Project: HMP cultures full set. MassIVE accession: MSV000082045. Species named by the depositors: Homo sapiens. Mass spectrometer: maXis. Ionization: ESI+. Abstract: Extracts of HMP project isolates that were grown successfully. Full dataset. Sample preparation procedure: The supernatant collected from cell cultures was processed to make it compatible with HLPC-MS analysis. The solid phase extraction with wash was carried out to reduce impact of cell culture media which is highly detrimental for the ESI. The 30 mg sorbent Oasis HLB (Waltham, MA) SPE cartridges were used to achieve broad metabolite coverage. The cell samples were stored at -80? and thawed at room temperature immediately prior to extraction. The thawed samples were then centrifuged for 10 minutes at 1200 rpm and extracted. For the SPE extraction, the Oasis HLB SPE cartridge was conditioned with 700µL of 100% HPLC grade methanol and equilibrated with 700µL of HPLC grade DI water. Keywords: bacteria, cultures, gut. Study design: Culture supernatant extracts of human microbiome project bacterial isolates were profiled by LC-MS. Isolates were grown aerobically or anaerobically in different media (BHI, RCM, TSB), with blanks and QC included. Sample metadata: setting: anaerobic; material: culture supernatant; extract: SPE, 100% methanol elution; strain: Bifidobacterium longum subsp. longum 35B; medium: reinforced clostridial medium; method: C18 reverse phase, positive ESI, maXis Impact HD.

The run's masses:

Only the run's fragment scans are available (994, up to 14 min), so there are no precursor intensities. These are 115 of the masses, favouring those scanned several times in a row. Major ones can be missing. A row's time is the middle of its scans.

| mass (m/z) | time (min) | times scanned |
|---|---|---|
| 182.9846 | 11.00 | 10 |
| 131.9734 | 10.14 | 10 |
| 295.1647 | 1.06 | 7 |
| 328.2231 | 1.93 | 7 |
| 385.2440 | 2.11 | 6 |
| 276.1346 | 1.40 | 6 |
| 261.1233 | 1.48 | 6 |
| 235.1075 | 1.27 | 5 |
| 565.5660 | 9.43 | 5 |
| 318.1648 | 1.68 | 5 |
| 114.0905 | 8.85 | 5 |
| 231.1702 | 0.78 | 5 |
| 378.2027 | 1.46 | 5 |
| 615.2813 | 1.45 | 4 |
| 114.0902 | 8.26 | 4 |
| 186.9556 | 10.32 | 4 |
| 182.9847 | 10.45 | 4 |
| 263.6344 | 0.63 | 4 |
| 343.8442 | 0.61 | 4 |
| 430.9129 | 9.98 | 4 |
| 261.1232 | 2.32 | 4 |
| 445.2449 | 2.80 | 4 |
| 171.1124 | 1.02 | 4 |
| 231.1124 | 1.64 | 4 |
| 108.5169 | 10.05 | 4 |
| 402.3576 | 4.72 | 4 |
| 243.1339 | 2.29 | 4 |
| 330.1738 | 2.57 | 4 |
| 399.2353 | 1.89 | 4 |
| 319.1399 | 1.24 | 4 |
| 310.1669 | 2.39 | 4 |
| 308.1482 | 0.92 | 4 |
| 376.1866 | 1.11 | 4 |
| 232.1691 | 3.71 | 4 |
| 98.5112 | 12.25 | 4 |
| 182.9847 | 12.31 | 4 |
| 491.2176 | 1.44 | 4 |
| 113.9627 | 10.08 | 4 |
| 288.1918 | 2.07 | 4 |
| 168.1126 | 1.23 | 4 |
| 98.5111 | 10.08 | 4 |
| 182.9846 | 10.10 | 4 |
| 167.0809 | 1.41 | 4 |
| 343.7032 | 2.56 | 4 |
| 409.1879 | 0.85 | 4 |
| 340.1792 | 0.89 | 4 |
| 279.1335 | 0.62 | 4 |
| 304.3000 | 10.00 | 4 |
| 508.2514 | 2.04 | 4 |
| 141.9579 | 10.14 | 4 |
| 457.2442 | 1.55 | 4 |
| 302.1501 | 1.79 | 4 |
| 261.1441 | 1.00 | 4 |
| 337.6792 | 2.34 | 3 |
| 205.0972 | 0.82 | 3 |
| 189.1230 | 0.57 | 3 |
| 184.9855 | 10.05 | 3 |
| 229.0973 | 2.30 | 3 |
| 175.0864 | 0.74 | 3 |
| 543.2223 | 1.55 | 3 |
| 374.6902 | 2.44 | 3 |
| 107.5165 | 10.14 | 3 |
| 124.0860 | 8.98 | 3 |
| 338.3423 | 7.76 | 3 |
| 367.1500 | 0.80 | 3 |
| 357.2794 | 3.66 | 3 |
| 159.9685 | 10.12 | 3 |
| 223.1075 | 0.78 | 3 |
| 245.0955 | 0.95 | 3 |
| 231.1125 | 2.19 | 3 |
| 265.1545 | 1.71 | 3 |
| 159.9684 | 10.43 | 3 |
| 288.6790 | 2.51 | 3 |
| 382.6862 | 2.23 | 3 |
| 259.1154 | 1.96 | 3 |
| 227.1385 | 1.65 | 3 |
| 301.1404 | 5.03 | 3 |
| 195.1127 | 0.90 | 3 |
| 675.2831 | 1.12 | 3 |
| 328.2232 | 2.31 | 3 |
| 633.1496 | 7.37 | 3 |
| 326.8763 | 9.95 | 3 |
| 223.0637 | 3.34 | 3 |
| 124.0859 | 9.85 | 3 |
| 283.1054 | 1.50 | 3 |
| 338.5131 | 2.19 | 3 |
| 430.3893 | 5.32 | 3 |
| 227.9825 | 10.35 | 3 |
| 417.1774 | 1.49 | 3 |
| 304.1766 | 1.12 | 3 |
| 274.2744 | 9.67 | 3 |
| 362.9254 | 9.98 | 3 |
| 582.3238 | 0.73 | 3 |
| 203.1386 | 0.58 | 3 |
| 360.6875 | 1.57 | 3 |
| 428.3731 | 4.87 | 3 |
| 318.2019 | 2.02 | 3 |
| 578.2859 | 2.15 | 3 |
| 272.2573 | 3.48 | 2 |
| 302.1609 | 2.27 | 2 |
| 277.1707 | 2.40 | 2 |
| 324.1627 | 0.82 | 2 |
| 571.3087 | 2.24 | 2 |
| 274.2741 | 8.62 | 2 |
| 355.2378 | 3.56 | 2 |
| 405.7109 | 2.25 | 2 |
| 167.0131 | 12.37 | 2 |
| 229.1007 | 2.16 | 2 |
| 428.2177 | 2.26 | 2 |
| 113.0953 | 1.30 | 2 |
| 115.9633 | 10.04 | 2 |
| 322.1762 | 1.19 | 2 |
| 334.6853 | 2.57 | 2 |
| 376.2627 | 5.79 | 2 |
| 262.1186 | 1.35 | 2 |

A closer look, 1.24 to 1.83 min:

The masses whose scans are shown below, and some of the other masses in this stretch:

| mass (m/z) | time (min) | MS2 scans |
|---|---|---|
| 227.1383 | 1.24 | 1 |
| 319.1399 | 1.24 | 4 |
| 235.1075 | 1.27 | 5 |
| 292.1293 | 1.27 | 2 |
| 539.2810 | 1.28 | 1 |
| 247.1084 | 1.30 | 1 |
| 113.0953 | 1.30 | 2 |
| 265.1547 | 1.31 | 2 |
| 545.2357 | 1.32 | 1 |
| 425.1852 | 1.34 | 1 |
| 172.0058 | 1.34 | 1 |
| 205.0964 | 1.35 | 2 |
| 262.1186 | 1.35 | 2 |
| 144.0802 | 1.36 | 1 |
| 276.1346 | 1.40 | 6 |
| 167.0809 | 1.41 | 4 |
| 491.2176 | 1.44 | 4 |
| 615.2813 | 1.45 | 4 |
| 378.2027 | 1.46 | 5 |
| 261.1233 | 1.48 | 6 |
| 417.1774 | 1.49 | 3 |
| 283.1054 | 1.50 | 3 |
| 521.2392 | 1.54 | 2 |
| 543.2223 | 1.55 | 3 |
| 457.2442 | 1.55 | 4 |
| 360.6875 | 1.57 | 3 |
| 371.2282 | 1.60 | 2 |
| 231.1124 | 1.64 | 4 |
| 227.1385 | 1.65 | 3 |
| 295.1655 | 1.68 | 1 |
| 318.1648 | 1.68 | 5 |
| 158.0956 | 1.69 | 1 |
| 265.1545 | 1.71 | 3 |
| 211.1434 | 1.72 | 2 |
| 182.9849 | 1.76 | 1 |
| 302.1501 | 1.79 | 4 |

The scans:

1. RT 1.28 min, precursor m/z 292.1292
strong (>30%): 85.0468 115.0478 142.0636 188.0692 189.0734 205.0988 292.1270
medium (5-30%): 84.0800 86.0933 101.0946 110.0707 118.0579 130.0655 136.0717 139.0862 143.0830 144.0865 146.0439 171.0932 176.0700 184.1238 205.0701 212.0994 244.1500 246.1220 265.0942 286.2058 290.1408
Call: Likely formula C14H17N3O4 ([M+H]+, ion C14H18N3O4+).

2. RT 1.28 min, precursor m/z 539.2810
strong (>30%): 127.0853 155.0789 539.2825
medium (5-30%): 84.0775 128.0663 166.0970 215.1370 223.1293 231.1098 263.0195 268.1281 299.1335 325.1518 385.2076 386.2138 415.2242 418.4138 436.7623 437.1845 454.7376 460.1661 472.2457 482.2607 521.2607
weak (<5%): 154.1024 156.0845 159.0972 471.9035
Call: Likely formula C24H38N6O8 ([M+H]+, ion C24H39N6O8+). Likely class: Polypeptides. This scan alone may not settle the call.
Peak assignments:
  m/z 539.2825 precursor
  m/z 482.2607 C22H36N5O7+ (C2H3NO lost)
  m/z 325.1518 C16H23NO6+•
  m/z 299.1335 C12H19N4O5+
  m/z 268.1281 C12H18N3O4+
  m/z 215.1370 C10H19N2O3+
  m/z 166.0970 C8H12N3O+
  m/z 155.0789 C5H9N5O+•
  m/z 127.0853 C6H11N2O+
Chance of each structure for C24H38N6O8 [M+H]+:
  17% CC(C)C(NC(=O)C1CCCN1C(=O)CNC(=O)C1CC(O)CN1C(=O)C1CCCN1C(=O)CN)C(=O)O (in silico)
  83% other

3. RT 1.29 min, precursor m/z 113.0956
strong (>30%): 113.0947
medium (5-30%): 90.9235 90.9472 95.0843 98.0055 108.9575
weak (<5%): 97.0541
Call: Ion formula probably C7H13O+. This scan alone may not settle the call.

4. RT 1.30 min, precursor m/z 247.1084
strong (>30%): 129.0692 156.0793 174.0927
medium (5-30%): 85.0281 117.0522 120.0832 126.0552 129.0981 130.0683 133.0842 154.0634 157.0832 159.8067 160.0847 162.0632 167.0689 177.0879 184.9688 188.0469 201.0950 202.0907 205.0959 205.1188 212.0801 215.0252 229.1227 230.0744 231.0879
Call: Likely formula C13H14N2O3 ([M+H]+, ion C13H15N2O3+).

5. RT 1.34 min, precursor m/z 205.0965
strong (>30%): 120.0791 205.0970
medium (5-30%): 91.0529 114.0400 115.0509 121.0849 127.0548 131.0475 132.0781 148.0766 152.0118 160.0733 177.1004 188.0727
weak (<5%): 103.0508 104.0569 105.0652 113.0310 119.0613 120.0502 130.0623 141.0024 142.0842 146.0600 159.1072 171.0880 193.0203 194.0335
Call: Likely formula C11H12N2O2 ([M+H]+, ion C11H13N2O2+). This scan alone may not settle the call.
Peak assignments:
  m/z 205.0970 precursor
  m/z 177.1004 C10H13N2O+ (CO lost)
  m/z 131.0475 C9H7O+ (C2H6N2O lost)
  m/z 127.0548 C10H7+ (CH6N2O2 lost)
  m/z 120.0791 C8H10N+ (C3H3NO2 lost)
  m/z 115.0509 C4H7N2O2+ (C7H6 lost)
  m/z 103.0508 C3H7N2O2+ (C8H6 lost)
  m/z 91.0529 C7H7+ (C4H6N2O2 lost)
Chance of each structure for C11H12N2O2 [M+H]+:
  38% O=C1CNC(=O)C(Cc2ccccc2)N1
  3% 5-benzyl-1,3-diazinane-4,6-dione, O=C1NCNC(=O)C1Cc1ccccc1
  59% other

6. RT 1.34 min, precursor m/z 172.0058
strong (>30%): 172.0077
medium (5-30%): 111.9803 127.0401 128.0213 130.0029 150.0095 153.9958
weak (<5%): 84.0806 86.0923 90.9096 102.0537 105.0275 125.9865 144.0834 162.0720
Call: Neutral losses: H2O to 153.9958. No formula scored well. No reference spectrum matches.

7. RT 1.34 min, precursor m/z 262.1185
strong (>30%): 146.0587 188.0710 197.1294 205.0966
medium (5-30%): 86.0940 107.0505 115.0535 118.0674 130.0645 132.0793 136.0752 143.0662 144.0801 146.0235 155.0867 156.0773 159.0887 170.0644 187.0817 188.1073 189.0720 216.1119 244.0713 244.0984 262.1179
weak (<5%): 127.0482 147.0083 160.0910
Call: [M+H]+ of C13H15N3O3; a weak lead is Glycyl-tryptophan, NCC(=O)NC(Cc1c[nH]c2ccccc12)C(=O)O or something close to it. Likely class: Carboxylic acids and derivatives.
Peak assignments:
  m/z 262.1179 precursor
  m/z 216.1119 C12H14N3O+ (CH2O2 lost)
  m/z 205.0966 C11H13N2O2+ (C2H3NO lost)
  m/z 188.1073 C12H14NO+ (CH2N2O2 lost)
  m/z 188.0710 C11H10NO2+ (C2H6N2O lost)
  m/z 146.0587 C9H8NO+ (C4H8N2O2 lost)
  m/z 144.0801 C10H10N+ (C3H6N2O3 lost)
  m/z 136.0752 C8H10NO+ (C5H6N2O2 lost)
  m/z 132.0793 C9H10N+ (C4H6N2O3 lost)
  m/z 130.0645 C9H8N+ (C4H8N2O3 lost)
  m/z 115.0535 C9H7+ (C4H9N3O3 lost)

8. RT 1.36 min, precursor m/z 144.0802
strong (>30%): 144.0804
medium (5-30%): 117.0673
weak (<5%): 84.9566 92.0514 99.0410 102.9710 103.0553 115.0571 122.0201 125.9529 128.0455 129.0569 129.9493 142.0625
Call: Composition C10H10N+; not identified further.

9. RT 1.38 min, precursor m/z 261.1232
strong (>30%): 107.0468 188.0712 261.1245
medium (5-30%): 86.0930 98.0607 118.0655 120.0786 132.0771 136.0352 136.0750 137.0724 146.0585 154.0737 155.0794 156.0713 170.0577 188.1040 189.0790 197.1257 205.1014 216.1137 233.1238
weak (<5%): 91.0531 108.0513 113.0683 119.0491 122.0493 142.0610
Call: Low-mass fragments fit 118.0655 C8H8N+, 98.0607 C5H8NO+. No formula scored well. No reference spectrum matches.

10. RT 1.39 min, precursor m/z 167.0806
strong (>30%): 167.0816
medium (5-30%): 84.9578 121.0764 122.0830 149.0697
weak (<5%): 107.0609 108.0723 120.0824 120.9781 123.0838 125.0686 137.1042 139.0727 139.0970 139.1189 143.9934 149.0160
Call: Likely formula C8H10N2O2 ([M+H]+, ion C8H11N2O2+). This scan alone may not settle the call.
Peak assignments:
  m/z 167.0816 precursor
  m/z 149.0697 C8H9N2O+ (H2O lost)
  m/z 122.0830 C7H10N2+•
  m/z 121.0764 C7H9N2+ (CH2O2 lost)
  m/z 107.0609 C6H7N2+ (C2H4O2 lost)

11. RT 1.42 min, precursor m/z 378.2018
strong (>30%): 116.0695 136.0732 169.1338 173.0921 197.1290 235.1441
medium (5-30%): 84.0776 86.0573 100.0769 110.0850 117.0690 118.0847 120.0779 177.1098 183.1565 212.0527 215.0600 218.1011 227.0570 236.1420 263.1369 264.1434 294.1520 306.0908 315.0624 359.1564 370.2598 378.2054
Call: Likely formula C19H27N3O5 ([M+H]+, ion C19H28N3O5+). Likely class: Carboxylic acids and derivatives.
Peak assignments:
  m/z 263.1369 C14H19N2O3+ (C5H9NO2 lost)
  m/z 236.1420 C17H18N+
  m/z 235.1441 C13H19N2O2+ (C6H9NO3 lost)
  m/z 218.1011 C9H16NO5+ (C10H12N2 lost)
  m/z 197.1290 C10H17N2O2+ (C9H11NO3 lost)
  m/z 173.0921 C7H13N2O3+
  m/z 169.1338 C9H17N2O+
  m/z 118.0847 C5H12NO2+
  m/z 117.0690 C9H9+
  m/z 116.0695 C5H10NO2+
Chance of each structure for C19H27N3O5 [M+H]+:
  20% Tyr-Val-Pro, CC(C)C(NC(=O)C(N)Cc1ccc(O)cc1)C(=O)N1CCCC1C(=O)O
  19% Val-Tyr-Pro, CC(C)C(N)C(=O)NC(Cc1ccc(O)cc1)C(=O)N1CCCC1C(=O)O
  61% other

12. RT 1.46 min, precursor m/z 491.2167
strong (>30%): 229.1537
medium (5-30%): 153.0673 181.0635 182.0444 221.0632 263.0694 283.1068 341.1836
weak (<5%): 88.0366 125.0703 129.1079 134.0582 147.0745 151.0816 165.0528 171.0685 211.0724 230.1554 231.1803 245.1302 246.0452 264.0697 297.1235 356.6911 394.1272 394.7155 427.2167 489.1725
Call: Ion formula probably C20H35N4O8S+. This scan alone may not settle the call.
Peak assignments:
  m/z 427.2167 C19H31N4O7+ (CH4OS lost)
  m/z 341.1836 C12H29N4O5S+ (C8H6O3 lost)
  m/z 283.1068 C8H19N4O5S+
  m/z 229.1537 C11H21N2O3+
  m/z 182.0444 C8H8NO4+
  m/z 171.0685 C6H11N4S+
  m/z 153.0673 C4H13N2O2S+

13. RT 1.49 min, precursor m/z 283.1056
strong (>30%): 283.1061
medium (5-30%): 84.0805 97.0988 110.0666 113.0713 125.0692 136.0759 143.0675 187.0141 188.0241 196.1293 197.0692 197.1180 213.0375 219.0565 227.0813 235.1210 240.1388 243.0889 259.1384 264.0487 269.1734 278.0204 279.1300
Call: Composition C14H16N2NaO3+; not identified further. Another ion of the same compound would help confirm this.

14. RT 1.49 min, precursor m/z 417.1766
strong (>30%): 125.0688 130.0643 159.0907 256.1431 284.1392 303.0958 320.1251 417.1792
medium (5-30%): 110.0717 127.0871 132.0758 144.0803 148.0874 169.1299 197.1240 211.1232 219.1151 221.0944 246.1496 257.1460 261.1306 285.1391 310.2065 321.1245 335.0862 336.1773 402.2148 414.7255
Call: Low-mass fragments fit 159.0907 C10H11N2+, 144.0803 C10H10N+, 130.0643 C9H8N+, 127.0871 C6H11N2O+. No formula scored well. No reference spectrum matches.

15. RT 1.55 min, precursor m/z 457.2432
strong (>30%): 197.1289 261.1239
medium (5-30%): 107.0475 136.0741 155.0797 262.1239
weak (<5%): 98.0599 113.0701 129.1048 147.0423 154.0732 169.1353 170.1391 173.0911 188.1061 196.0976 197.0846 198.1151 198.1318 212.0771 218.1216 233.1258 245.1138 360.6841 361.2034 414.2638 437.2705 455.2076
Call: [M+H]+ of C24H32N4O5; a weak lead is Mabetailiamide, CC(C)C1NC(=O)C2CCCN2C(=O)C(Cc2ccc(O)cc2)NC(=O)C2CCCN2C1=O or something close to it.
Peak assignments:
  m/z 261.1239 C14H17N2O3+ (C10H16N2O2 lost)
  m/z 197.1289 C10H17N2O2+
  m/z 155.0797 C7H11N2O2+
  m/z 136.0741 C8H10NO+

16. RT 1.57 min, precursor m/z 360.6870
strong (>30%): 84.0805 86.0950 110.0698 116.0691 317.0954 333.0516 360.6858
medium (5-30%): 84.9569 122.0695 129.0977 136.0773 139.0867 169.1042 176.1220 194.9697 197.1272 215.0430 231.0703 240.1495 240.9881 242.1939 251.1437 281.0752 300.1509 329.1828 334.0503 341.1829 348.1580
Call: Low-mass fragments fit 139.0867 C7H11N2O+, 116.0691 C5H10NO2+, 86.0950 C5H12N+, 84.0805 C5H10N+. No formula scored well. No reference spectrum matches.

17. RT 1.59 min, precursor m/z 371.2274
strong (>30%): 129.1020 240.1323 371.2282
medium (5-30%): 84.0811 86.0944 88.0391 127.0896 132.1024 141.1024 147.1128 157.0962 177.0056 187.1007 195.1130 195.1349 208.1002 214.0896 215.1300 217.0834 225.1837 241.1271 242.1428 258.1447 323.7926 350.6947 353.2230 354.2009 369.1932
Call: Ion formula probably C17H31N4O5+. This scan alone may not settle the call.
Peak assignments:
  m/z 371.2282 precursor
  m/z 354.2009 C17H28N3O5+ (NH3 lost)
  m/z 258.1447 C11H20N3O4+ (C6H11NO lost)
  m/z 241.1271 C10H17N4O3+ (C7H14O2 lost)
  m/z 240.1323 C11H18N3O3+ (C6H13NO2 lost)
  m/z 225.1837 C14H25O2+ (C3H6N4O3 lost)
  m/z 215.1300 C14H17NO+•
  m/z 208.1002 C14H12N2+•
  m/z 195.1349 C10H17N3O+•
  m/z 195.1130 C10H15N2O2+ (C7H16N2O3 lost)
  m/z 157.0962 C7H13N2O2+
  m/z 147.1128 C6H15N2O2+
  m/z 141.1024 C7H13N2O+
  m/z 132.1024 C6H14NO2+
  m/z 129.1020 C6H13N2O+
  m/z 88.0391 C3H6NO2+
  m/z 84.0811 C5H10N+

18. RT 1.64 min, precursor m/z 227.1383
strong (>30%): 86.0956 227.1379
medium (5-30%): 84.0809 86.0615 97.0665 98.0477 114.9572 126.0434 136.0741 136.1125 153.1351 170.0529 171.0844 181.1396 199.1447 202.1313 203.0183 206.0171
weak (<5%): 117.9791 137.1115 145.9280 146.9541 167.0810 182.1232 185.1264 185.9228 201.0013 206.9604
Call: Ion formula probably C11H19N2O3+.
Peak assignments:
  m/z 227.1379 precursor
  m/z 199.1447 C10H19N2O2+ (CO lost)
  m/z 185.1264 C9H17N2O2+ (C2H2O lost)
  m/z 167.0810 C8H11N2O2+ (C3H8O lost)
  m/z 136.1125 C9H14N+ (C2H5NO3 lost)
  m/z 136.0741 C8H10NO+ (C3H9NO2 lost)
  m/z 86.0956 C5H12N+ (C6H7NO3 lost)
  m/z 84.0809 C5H10N+ (C6H9NO3 lost)

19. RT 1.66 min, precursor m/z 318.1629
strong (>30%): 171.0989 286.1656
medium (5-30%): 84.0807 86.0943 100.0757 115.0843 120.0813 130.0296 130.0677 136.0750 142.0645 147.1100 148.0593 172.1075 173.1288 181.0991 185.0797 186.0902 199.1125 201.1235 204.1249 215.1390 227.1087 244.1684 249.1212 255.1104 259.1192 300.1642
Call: Low-mass fragments fit 142.0645 C10H8N+, 120.0813 C8H10N+, 84.0807 C5H10N+. No formula scored well. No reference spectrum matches.

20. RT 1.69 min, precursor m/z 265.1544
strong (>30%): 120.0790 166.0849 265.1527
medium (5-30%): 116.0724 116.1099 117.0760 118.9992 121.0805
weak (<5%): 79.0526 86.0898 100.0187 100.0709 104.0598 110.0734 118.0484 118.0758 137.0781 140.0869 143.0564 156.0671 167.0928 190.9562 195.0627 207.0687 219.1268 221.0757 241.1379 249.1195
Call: Likely formula C14H20N2O3 ([M+H]+, ion C14H21N2O3+). This scan alone may not settle the call.
Peak assignments:
  m/z 265.1527 precursor
  m/z 166.0849 C9H12NO2+ (C5H9NO lost)
  m/z 120.0790 C8H10N+ (C6H11NO3 lost)
Chance of each structure for C14H20N2O3 [M+H]+:
  16% 2-(5-aminopentanoylamino)-3-phenylpropanoic acid, NCCCCC(=O)NC(Cc1ccccc1)C(=O)O
  84% other

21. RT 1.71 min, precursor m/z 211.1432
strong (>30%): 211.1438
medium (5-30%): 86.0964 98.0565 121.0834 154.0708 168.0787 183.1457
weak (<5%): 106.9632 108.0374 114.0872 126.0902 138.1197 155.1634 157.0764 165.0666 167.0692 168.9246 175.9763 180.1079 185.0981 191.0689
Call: Ion formula probably C11H19N2O2+.

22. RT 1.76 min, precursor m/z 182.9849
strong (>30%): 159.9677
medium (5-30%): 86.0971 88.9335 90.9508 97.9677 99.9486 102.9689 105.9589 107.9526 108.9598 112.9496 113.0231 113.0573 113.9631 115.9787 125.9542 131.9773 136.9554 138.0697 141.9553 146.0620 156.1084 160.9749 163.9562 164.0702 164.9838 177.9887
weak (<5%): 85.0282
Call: Reads as inorganic or metal-containing ion. This scan alone may not settle the call.

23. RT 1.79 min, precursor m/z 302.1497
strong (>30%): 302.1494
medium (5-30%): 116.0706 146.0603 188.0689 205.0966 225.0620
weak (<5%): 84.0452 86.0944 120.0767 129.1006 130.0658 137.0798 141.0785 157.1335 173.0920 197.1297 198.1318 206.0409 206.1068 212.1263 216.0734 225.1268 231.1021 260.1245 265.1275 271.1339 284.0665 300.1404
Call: Likely formula C16H19N3O3 ([M+H]+, ion C16H20N3O3+).
Peak assignments:
  m/z 302.1494 precursor
  m/z 231.1021 C14H15O3+ (C2H5N3 lost)
  m/z 205.0966 C11H13N2O2+ (C5H7NO lost)
  m/z 188.0689 C11H10NO2+ (C5H10N2O lost)
  m/z 173.0920 C7H13N2O3+ (C9H7N lost)
  m/z 146.0603 C9H8NO+ (C7H12N2O2 lost)
  m/z 129.1006 C6H13N2O+ (C10H7NO2 lost)
  m/z 120.0767 C3H10N3O2+ (C13H10O lost)
  m/z 116.0706 C5H10NO2+ (C11H10N2O lost)
  m/z 84.0452 C4H6NO+
Chance of each structure for C16H19N3O3 [M+H]+:
  38% prolyltryptophan, O=C(O)C(Cc1c[nH]c2ccccc12)NC(=O)C1CCCN1
  62% other

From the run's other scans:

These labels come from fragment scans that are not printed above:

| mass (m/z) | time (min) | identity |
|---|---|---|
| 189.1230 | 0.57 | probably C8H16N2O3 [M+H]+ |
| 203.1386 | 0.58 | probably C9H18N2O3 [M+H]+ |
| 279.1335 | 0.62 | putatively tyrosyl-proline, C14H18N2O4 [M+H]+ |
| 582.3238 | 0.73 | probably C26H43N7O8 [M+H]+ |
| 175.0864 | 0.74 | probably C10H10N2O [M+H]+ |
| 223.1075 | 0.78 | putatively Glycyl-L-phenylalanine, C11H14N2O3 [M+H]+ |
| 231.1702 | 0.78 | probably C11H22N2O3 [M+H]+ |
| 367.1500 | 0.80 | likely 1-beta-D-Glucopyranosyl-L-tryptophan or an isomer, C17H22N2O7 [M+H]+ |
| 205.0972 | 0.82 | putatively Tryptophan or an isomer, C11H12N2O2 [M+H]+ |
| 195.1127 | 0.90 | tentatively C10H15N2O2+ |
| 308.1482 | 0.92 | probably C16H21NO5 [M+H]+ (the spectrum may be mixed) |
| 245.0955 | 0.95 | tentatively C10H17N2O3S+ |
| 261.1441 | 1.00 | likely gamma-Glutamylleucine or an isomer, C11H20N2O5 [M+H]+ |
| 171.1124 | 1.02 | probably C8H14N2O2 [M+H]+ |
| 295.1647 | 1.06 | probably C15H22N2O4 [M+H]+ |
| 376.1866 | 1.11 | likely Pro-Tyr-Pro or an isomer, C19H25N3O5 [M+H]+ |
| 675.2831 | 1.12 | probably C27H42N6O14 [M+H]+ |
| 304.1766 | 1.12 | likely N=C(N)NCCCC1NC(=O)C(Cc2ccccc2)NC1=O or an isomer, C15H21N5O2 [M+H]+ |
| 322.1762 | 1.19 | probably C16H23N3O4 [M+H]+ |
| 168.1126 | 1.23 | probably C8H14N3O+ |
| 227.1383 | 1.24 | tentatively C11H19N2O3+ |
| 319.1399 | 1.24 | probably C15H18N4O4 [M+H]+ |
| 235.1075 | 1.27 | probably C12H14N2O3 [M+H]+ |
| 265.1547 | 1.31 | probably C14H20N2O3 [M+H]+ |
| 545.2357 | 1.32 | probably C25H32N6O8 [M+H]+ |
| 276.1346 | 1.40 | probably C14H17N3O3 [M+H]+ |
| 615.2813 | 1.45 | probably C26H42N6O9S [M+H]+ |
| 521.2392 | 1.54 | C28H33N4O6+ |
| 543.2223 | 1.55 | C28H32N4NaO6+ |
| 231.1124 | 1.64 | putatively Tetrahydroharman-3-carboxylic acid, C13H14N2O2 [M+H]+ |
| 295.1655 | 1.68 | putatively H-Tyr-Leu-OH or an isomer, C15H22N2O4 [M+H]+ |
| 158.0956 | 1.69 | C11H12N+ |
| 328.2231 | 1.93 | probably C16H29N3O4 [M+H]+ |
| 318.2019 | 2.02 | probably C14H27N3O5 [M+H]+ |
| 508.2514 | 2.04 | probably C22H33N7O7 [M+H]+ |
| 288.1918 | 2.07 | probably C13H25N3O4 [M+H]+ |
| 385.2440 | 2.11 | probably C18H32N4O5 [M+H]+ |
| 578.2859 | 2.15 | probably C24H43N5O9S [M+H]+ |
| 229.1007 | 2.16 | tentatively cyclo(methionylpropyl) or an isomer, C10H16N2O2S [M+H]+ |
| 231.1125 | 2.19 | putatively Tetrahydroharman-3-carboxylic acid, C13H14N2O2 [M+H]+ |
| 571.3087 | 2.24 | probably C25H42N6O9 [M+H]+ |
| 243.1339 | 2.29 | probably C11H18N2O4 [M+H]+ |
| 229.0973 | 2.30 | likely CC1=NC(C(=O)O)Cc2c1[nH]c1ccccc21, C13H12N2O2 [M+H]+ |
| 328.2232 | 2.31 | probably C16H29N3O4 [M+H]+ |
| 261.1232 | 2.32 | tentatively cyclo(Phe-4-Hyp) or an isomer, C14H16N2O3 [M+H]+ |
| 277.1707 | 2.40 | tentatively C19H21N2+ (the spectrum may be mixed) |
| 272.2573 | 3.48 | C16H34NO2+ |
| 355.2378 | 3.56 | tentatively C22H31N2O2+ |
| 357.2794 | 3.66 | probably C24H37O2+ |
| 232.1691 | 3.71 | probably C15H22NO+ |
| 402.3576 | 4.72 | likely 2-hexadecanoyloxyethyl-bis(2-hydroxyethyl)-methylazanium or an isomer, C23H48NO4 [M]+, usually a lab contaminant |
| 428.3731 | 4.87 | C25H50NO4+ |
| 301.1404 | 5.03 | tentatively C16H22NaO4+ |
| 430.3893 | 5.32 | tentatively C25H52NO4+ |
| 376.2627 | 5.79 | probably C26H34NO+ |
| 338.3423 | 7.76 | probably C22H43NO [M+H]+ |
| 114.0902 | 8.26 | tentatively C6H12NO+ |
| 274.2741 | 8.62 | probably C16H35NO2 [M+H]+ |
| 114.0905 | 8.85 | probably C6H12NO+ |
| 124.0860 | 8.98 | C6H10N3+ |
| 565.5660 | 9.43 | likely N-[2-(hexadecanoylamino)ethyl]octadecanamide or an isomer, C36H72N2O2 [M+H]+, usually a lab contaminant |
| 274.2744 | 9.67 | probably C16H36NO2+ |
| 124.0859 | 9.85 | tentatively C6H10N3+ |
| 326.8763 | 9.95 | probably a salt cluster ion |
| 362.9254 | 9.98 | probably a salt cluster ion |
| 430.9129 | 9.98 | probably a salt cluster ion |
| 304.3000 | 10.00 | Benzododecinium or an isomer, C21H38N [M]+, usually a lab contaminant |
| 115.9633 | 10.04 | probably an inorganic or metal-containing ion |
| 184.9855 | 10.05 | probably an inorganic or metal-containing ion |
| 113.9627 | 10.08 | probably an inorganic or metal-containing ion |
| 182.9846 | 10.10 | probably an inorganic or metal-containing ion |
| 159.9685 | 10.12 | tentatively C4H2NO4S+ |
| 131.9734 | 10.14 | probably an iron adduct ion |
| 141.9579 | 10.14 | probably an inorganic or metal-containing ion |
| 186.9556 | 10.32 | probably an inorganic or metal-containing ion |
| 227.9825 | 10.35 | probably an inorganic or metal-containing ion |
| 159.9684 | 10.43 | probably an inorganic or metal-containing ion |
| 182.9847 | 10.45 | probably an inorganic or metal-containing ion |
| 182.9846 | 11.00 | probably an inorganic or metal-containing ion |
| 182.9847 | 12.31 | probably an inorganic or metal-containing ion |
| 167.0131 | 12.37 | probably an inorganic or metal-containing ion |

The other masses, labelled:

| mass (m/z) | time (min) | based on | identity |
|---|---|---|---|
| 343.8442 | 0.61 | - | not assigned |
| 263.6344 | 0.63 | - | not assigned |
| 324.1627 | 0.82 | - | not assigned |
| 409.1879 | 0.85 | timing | probably [2M+H]+ of the molecule that gives 205.0972 (putatively Tryptophan or an isomer) |
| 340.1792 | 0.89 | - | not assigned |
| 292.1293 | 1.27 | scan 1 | probably C14H17N3O4 [M+H]+ |
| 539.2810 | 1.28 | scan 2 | probably C24H38N6O8 [M+H]+ |
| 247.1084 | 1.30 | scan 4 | probably C13H14N2O3 [M+H]+ |
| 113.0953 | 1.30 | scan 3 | tentatively C7H13O+ |
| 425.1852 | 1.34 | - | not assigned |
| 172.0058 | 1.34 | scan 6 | not assigned |
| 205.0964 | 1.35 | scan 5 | probably C11H12N2O2 [M+H]+ |
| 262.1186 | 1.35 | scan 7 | tentatively Glycyl-tryptophan or an isomer, C13H15N3O3 [M+H]+ |
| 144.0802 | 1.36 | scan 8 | probably C10H10N+ |
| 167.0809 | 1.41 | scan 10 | probably C8H10N2O2 [M+H]+ |
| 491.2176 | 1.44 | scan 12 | tentatively C20H35N4O8S+ |
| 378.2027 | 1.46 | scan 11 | probably C19H27N3O5 [M+H]+ |
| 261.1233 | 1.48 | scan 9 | not assigned |
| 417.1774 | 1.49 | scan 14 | not assigned |
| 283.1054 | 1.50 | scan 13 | probably C14H16N2NaO3+ |
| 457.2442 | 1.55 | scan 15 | tentatively Mabetailiamide or an isomer, C24H32N4O5 [M+H]+ |
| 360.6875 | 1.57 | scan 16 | not assigned |
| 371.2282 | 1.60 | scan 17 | tentatively C17H31N4O5+ |
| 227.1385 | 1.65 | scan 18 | tentatively C11H19N2O3+ |
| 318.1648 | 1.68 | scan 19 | not assigned |
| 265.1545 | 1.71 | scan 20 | probably C14H20N2O3 [M+H]+ |
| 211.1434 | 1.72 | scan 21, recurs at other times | tentatively C11H19N2O2+ (perhaps background, or a peak's tail) |
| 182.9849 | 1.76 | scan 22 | probably an inorganic or metal-containing ion |
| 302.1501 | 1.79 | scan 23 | probably C16H19N3O3 [M+H]+ |
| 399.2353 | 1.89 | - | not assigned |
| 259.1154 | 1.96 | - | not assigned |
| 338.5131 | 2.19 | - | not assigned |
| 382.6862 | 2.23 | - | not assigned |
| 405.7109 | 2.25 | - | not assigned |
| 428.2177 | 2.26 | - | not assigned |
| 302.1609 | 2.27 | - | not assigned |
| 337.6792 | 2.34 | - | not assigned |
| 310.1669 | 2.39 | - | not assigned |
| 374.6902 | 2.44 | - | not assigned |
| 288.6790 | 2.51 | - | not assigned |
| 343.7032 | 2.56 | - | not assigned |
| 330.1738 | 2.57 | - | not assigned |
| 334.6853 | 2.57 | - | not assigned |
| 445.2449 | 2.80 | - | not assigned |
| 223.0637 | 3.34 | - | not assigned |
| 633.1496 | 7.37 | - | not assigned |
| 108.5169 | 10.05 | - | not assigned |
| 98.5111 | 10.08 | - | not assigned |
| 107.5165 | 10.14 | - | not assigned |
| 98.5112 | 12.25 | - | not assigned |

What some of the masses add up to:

- At 0.82 min, 2 masses probably come from one molecule, putatively Tryptophan or an isomer (C11H12N2O2): 205.0972 [M+H]+ and 409.1879 [2M+H]+.